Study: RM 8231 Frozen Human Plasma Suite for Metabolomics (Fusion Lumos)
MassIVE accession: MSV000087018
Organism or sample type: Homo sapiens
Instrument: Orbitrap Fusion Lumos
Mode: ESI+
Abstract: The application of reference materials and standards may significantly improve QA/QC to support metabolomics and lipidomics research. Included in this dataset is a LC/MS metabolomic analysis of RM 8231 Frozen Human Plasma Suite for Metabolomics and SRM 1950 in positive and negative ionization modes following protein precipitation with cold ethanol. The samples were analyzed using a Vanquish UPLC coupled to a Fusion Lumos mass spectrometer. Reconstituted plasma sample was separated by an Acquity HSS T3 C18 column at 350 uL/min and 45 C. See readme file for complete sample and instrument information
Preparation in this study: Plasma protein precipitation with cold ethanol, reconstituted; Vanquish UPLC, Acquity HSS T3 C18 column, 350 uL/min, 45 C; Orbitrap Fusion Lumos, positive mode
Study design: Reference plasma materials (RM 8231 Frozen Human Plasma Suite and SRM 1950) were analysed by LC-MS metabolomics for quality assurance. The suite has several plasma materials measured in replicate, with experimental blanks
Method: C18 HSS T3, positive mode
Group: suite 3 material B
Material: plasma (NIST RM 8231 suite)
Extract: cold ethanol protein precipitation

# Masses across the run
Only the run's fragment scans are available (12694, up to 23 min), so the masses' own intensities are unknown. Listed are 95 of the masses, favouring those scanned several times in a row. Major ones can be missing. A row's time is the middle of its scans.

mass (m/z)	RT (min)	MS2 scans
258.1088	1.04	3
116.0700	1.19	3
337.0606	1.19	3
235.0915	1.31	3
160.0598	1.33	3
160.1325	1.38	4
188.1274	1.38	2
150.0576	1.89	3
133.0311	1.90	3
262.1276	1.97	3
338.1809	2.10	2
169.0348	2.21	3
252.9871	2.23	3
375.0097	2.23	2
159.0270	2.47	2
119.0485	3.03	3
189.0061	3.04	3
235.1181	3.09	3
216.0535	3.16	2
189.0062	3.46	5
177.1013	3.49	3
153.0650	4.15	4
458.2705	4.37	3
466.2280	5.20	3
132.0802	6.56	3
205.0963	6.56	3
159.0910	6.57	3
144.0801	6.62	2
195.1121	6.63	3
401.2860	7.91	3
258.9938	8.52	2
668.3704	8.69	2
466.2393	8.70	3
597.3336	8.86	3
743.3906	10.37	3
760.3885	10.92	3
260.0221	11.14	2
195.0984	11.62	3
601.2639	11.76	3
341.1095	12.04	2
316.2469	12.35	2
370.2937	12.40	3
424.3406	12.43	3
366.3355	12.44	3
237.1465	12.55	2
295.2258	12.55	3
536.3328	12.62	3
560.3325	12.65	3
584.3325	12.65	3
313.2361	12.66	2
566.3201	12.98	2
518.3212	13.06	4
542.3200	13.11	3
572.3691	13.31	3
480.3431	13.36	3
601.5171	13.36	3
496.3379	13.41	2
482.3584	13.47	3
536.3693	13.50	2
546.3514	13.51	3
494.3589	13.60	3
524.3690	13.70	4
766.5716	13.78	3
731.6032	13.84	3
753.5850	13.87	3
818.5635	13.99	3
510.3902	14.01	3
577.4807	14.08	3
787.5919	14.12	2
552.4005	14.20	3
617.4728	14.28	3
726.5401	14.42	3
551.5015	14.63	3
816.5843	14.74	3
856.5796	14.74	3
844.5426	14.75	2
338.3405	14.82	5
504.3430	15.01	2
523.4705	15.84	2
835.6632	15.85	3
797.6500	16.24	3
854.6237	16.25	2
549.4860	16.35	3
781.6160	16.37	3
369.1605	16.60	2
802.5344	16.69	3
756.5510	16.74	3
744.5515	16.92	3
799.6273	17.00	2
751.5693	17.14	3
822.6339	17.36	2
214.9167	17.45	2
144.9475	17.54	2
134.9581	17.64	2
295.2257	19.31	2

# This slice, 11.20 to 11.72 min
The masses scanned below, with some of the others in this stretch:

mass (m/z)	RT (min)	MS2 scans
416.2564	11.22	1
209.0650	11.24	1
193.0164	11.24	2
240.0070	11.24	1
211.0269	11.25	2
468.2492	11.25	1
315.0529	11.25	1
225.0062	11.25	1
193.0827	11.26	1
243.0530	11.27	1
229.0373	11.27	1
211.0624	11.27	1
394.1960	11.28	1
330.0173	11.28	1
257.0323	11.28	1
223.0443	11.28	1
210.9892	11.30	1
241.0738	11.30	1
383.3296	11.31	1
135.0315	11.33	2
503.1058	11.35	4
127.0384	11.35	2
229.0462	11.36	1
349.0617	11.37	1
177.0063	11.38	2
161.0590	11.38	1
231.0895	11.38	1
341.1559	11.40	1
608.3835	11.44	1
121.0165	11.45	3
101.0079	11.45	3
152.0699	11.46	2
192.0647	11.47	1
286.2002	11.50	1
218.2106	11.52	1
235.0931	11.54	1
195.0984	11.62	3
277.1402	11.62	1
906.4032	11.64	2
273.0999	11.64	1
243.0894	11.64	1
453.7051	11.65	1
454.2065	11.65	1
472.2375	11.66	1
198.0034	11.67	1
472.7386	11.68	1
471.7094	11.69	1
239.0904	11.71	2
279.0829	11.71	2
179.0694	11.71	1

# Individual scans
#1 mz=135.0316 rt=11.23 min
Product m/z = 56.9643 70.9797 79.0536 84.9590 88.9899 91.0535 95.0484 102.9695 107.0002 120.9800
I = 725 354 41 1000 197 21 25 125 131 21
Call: Losses from the precursor: C2H4 to 107.0002, C2H6O to 88.9899.

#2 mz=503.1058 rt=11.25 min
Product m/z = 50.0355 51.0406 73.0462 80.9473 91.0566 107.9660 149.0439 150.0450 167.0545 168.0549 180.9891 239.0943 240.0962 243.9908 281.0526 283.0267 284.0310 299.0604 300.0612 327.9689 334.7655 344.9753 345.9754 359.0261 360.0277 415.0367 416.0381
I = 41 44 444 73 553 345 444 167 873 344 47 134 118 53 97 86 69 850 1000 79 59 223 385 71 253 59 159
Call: Reads as siloxane background ion.

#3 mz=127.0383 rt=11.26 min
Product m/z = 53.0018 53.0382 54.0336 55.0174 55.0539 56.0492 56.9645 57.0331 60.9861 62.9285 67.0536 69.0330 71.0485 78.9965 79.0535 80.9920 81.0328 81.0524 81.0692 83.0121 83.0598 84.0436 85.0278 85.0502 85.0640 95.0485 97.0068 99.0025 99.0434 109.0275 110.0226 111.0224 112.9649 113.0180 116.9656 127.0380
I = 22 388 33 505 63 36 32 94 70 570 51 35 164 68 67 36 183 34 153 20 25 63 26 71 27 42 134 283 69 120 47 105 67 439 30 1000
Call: Ion formula probably C6H7O3+.

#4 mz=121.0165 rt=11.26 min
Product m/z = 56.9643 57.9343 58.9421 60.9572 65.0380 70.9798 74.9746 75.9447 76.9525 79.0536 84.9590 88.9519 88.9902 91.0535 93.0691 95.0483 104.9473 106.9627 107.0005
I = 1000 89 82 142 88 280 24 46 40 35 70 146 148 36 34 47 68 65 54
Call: Reads as inorganic or metal-containing ion.

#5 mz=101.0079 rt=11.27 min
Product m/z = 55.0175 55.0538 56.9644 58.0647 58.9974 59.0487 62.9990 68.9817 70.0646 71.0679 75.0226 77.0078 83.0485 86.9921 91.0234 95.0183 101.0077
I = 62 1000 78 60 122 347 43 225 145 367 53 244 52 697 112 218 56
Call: Probably not a sample metabolite as such: magnesium adduct ion, MgC2H5O3+.

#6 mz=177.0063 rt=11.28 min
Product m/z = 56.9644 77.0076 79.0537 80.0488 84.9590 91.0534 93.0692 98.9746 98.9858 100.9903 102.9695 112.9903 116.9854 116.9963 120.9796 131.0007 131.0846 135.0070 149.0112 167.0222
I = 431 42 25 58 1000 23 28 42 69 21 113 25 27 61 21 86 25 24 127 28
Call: Probably not a sample metabolite as such: calcium adduct ion, CaC4H9O5+.

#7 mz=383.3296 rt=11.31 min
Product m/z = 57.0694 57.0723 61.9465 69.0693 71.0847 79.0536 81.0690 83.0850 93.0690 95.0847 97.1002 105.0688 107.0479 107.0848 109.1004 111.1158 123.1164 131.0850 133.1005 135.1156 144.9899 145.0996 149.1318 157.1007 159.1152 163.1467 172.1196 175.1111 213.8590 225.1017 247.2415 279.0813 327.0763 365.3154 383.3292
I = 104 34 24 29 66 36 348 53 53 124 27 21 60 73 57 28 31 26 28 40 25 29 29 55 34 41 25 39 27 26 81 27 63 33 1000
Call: [M+H]+ of C27H42O; a weak lead is 3,5-cholestadien-7-one, CC(C)CCCC(C)C1CCC2C3C(=O)C=C4C=CCCC4(C)C3CCC12C or something close to it.
Peak assignments:
57.0694: C4H9+
69.0693: C5H9+
71.0847: C5H11+
79.0536: C6H7+
81.0690: C6H9+
83.0850: C6H11+
93.0690: C7H9+
95.0847: C7H11+
97.1002: C7H13+
105.0688: C8H9+
107.0479: C7H7O+
107.0848: C8H11+
109.1004: C8H13+
111.1158: C8H15+
123.1164: C9H15+
131.0850: C10H11+
133.1005: C10H13+
135.1156: C10H15+
145.0996: C11H13+
149.1318: C11H17+
157.1007: C12H13+
159.1152: C12H15+
163.1467: C12H19+
175.1111: C12H15O+
383.3292: precursor
Possible structures for C27H42O [M+H]+ (probability):
3,5-cholestadien-7-one, CC(C)CCCC(C)C1CCC2C3C(=O)C=C4C=CCCC4(C)C3CCC12C (41%)
CC(C)CCCC(C)C1CCC2C3=CC=C4CC(=O)CCC4(C)C3CCC21C (20%)
CC(C)CCCC(C)C1CCC2C3=CC(=O)C4CC=CCC4(C)C3CCC21C (6%)
something else (33%)

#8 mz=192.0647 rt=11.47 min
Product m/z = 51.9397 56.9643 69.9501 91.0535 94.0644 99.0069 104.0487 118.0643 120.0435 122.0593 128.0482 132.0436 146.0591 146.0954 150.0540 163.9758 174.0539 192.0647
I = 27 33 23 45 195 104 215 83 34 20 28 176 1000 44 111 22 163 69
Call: Ion C10H10NO3+, likely [M+H]+ of C10H9NO3; structure open.
Peak assignments:
91.0535: C7H7+
94.0644: C6H8N+
99.0069: C4H3O3+
104.0487: C7H6N+
118.0643: C8H8N+
132.0436: C8H6NO+
146.0591: C9H8NO+
150.0540: C8H8NO2+
174.0539: C10H8NO2+
192.0647: precursor

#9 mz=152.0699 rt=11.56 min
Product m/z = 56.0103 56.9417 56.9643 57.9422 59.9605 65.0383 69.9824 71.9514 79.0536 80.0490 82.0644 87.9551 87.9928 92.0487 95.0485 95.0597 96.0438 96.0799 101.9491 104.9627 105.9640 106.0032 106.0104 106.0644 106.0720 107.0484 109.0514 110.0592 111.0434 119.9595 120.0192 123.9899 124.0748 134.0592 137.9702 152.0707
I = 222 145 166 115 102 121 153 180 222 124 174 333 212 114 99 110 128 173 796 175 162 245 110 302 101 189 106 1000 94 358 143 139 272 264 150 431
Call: Losses from the precursor: H2O to 134.0592, CO to 124.0748, C2H2O to 110.0592, CH2O2 to 106.0644. Small ions: 124.0748 C7H10NO+, 111.0434 C6H7O2+, 110.0592 C6H8NO+, 107.0484 C7H7O+, 106.0644 C7H8N+, 96.0799 C6H10N+, 96.0438 C5H6NO+, 95.0597 C5H7N2+, 95.0485 C6H7O+, 92.0487 C6H6N+, 82.0644 C5H8N+, 80.0490 C5H6N+, 79.0536 C6H7+, 65.0383 C5H5+.

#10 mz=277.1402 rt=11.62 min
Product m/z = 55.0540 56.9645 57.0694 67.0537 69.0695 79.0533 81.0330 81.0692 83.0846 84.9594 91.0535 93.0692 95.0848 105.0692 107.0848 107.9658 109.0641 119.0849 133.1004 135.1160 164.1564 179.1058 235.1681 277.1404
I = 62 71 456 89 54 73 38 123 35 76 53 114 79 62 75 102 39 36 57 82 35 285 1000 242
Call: Ion formula probably C14H22NaO4+. The call may need more than this one scan.

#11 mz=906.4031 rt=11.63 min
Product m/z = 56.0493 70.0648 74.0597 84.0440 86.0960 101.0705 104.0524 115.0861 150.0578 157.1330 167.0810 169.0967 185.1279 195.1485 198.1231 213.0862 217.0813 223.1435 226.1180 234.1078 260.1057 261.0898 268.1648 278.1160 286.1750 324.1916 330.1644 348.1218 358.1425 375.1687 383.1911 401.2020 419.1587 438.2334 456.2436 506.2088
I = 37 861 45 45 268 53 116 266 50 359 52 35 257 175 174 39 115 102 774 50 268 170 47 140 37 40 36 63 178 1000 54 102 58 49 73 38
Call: [M+H]+ of C37H63N9O13S2; a weak lead is CSCCC(NC(=O)C(CCC(N)=O)NC(=O)C1CCCN1C(=O)C(CCSC)NC(=O)C(CC(=O)O)NC(=O)C(NC(=O)C(CC(C)C)NC(=O)C(C)N)C(C)O)C(=O)O or something close to it.
Peak assignments:
70.0648: C4H8N+
74.0597: C3H8NO+
84.0440: C4H6NO+
86.0960: C5H12N+
101.0705: C4H9N2O+
104.0524: C4H10NS+
115.0861: C5H11N2O+
150.0578: C5H12NO2S+
157.1330: C8H17N2O+
185.1279: C9H17N2O2+
195.1485: C11H19N2O+
Possible structures for C37H63N9O13S2 [M+H]+ (probability):
CSCCC(NC(=O)C(CCC(N)=O)NC(=O)C1CCCN1C(=O)C(CCSC)NC(=O)C(CC(=O)O)NC(=O)C(NC(=O)C(CC(C)C)NC(=O)C(C)N)C(C)O)C(=O)O (36%)
something else (64%)

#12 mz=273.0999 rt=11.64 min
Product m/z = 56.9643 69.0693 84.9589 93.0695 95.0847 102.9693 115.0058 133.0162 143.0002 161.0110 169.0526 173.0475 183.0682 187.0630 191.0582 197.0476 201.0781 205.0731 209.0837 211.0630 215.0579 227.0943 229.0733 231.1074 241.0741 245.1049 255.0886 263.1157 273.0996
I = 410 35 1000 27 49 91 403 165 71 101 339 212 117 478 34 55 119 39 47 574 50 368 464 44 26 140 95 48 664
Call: Probably not a sample metabolite as such: calcium adduct ion, CaC11H21O5+.

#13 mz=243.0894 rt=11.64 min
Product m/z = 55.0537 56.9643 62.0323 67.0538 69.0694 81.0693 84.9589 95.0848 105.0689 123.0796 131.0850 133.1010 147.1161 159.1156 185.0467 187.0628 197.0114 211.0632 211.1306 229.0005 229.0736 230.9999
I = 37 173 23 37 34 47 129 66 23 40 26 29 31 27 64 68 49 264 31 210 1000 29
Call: Probably not a sample metabolite as such: calcium adduct ion, CaC10H19O4+.

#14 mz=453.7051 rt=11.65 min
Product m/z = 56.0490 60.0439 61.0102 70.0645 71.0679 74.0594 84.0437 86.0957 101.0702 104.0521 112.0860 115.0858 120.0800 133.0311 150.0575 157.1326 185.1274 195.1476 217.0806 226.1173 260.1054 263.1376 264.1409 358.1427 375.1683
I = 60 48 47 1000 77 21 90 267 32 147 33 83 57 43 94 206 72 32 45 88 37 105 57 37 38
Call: Small ions: 157.1326 C8H17N2O+, 120.0800 C8H10N+, 115.0858 C5H11N2O+, 86.0957 C5H12N+, 84.0437 C4H6NO+, 70.0645 C4H8N+, 56.0490 C3H6N+. Often a marker: 86.0957 (leucine or isoleucine immonium), 70.0645 (proline immonium); isomers are possible.

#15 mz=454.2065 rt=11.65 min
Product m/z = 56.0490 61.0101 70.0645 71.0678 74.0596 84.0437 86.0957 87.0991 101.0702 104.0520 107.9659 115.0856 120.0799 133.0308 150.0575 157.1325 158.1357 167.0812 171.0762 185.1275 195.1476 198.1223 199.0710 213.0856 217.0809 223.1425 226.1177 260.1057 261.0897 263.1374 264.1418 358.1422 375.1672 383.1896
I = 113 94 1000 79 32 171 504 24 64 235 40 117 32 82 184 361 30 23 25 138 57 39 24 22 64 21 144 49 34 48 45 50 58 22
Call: Small ions: 157.1325 C8H17N2O+, 115.0856 C5H11N2O+, 101.0702 C4H9N2O+, 86.0957 C5H12N+, 84.0437 C4H6NO+, 70.0645 C4H8N+, 56.0490 C3H6N+. Often a marker: 86.0957 (leucine or isoleucine immonium), 84.0437 (glutamate or glutamine fragment), 70.0645 (proline immonium); isomers are possible.

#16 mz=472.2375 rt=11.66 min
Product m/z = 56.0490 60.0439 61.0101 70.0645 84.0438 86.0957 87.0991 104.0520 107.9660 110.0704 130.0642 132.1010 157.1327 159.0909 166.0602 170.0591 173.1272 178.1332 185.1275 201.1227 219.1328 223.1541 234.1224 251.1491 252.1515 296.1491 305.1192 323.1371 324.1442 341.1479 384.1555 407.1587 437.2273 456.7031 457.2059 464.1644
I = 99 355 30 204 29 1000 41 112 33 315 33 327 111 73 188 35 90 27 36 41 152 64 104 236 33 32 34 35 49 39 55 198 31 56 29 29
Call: Small ions: 173.1272 C8H17N2O2+, 159.0909 C10H11N2+, 157.1327 C8H17N2O+, 132.1010 C6H14NO2+, 110.0704 C5H8N3+, 86.0957 C5H12N+, 70.0645 C4H8N+, 60.0439 C2H6NO+, 56.0490 C3H6N+. Often a marker: 110.0704 (histidine immonium), 86.0957 (leucine or isoleucine immonium), 70.0645 (proline immonium); isomers are possible.

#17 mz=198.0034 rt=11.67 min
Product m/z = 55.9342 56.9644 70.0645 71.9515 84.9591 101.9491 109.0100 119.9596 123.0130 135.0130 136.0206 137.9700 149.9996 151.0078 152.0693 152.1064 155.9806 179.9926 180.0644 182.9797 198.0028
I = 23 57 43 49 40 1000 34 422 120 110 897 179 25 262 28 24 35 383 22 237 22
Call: Ion C8H8NOS2+, likely [M+H]+ of C8H7NOS2; structure open. Likely class: Benzothiazoles.
Peak assignments:
123.0130: C6H5NS+•
135.0130: C7H5NS+•
136.0206: C7H6NS+
151.0078: C7H5NOS+•
179.9926: C8H6NS2+
182.9797: C7H5NOS2+•
198.0028: precursor
Possible structures for C8H7NOS2 [M+H]+ (probability):
2-methylsulfinyl-1,3-benzothiazole, CS(=O)c1nc2ccccc2s1 (in silico) (21%)
something else (79%)

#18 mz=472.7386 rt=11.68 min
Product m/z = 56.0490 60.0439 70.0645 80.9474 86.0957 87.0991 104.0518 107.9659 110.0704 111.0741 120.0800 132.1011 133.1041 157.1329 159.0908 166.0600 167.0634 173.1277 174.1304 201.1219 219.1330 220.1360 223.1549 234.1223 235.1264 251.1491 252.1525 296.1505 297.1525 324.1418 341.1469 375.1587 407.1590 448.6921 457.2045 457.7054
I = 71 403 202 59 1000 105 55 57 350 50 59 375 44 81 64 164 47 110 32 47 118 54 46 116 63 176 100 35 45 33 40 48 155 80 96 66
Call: Small ions: 173.1277 C8H17N2O2+, 159.0908 C10H11N2+, 157.1329 C8H17N2O+, 132.1011 C6H14NO2+, 120.0800 C8H10N+, 110.0704 C5H8N3+, 86.0957 C5H12N+, 70.0645 C4H8N+, 60.0439 C2H6NO+, 56.0490 C3H6N+. Often a marker: 110.0704 (histidine immonium), 86.0957 (leucine or isoleucine immonium), 70.0645 (proline immonium); isomers are possible.

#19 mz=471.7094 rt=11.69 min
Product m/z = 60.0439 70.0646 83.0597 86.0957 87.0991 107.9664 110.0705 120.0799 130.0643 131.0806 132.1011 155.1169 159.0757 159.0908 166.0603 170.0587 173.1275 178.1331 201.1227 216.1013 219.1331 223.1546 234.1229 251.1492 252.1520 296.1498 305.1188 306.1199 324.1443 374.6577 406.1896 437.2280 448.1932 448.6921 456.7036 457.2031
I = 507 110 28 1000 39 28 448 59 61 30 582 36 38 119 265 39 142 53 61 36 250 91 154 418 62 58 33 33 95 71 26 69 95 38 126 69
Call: Small ions: 173.1275 C8H17N2O2+, 159.0908 C10H11N2+, 132.1011 C6H14NO2+, 130.0643 C9H8N+, 120.0799 C8H10N+, 110.0705 C5H8N3+, 86.0957 C5H12N+, 70.0646 C4H8N+, 60.0439 C2H6NO+. Often a marker: 110.0705 (histidine immonium), 86.0957 (leucine or isoleucine immonium); isomers are possible.

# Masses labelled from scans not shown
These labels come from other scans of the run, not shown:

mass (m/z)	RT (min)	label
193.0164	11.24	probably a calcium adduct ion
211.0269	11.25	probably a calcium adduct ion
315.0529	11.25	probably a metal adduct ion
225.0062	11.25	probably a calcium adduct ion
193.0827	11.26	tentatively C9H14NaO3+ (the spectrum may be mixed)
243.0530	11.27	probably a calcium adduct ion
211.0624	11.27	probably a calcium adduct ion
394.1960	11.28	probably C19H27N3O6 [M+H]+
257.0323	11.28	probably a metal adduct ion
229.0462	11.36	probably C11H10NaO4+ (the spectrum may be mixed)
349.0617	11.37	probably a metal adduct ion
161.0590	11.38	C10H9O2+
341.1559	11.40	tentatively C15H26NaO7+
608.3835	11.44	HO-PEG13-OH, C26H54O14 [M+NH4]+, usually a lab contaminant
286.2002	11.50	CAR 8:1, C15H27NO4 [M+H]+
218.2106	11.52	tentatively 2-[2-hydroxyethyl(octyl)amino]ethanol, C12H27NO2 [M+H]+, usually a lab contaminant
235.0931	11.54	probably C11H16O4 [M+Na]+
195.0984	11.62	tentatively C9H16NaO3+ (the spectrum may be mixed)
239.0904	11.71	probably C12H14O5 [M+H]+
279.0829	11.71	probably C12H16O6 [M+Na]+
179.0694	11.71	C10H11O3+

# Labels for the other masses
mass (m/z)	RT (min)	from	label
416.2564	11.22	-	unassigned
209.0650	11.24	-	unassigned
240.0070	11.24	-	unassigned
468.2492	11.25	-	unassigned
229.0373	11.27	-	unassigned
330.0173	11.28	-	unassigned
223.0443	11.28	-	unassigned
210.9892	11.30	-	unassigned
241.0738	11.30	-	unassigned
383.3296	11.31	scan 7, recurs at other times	tentatively 3,5-cholestadien-7-one or an isomer, C27H42O [M+H]+ (perhaps background, or a peak's tail)
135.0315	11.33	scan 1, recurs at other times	unassigned (perhaps background, or a peak's tail)
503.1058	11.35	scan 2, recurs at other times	probably a siloxane background ion (perhaps background, or a peak's tail)
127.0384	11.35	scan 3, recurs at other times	tentatively C6H7O3+ (perhaps background, or a peak's tail)
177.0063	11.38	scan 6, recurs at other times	probably a calcium adduct ion (perhaps background, or a peak's tail)
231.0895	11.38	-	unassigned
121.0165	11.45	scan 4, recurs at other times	probably an inorganic or metal-containing ion (perhaps background, or a peak's tail)
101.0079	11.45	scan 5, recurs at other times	probably a magnesium adduct ion (perhaps background, or a peak's tail)
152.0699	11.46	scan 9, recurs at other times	unassigned (perhaps background, or a peak's tail)
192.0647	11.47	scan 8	probably C10H9NO3 [M+H]+
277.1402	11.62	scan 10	tentatively C14H22NaO4+
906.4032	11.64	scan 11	tentatively CSCCC(NC(=O)C(CCC(N)=O)NC(=O)C1CCCN1C(=O)C(CCSC)NC(=O)C(CC(=O)O)NC(=O)C(NC(=O)C(CC(C)C)NC(=O)C(C)N)C(C)O)C(=O)O or an isomer, C37H63N9O13S2 [M+H]+
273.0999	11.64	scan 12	probably a calcium adduct ion
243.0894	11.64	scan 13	probably a calcium adduct ion
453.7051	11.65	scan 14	unassigned
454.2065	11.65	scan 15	unassigned
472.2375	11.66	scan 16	unassigned
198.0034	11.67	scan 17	probably C8H7NOS2 [M+H]+
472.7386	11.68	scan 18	unassigned
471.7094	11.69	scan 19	unassigned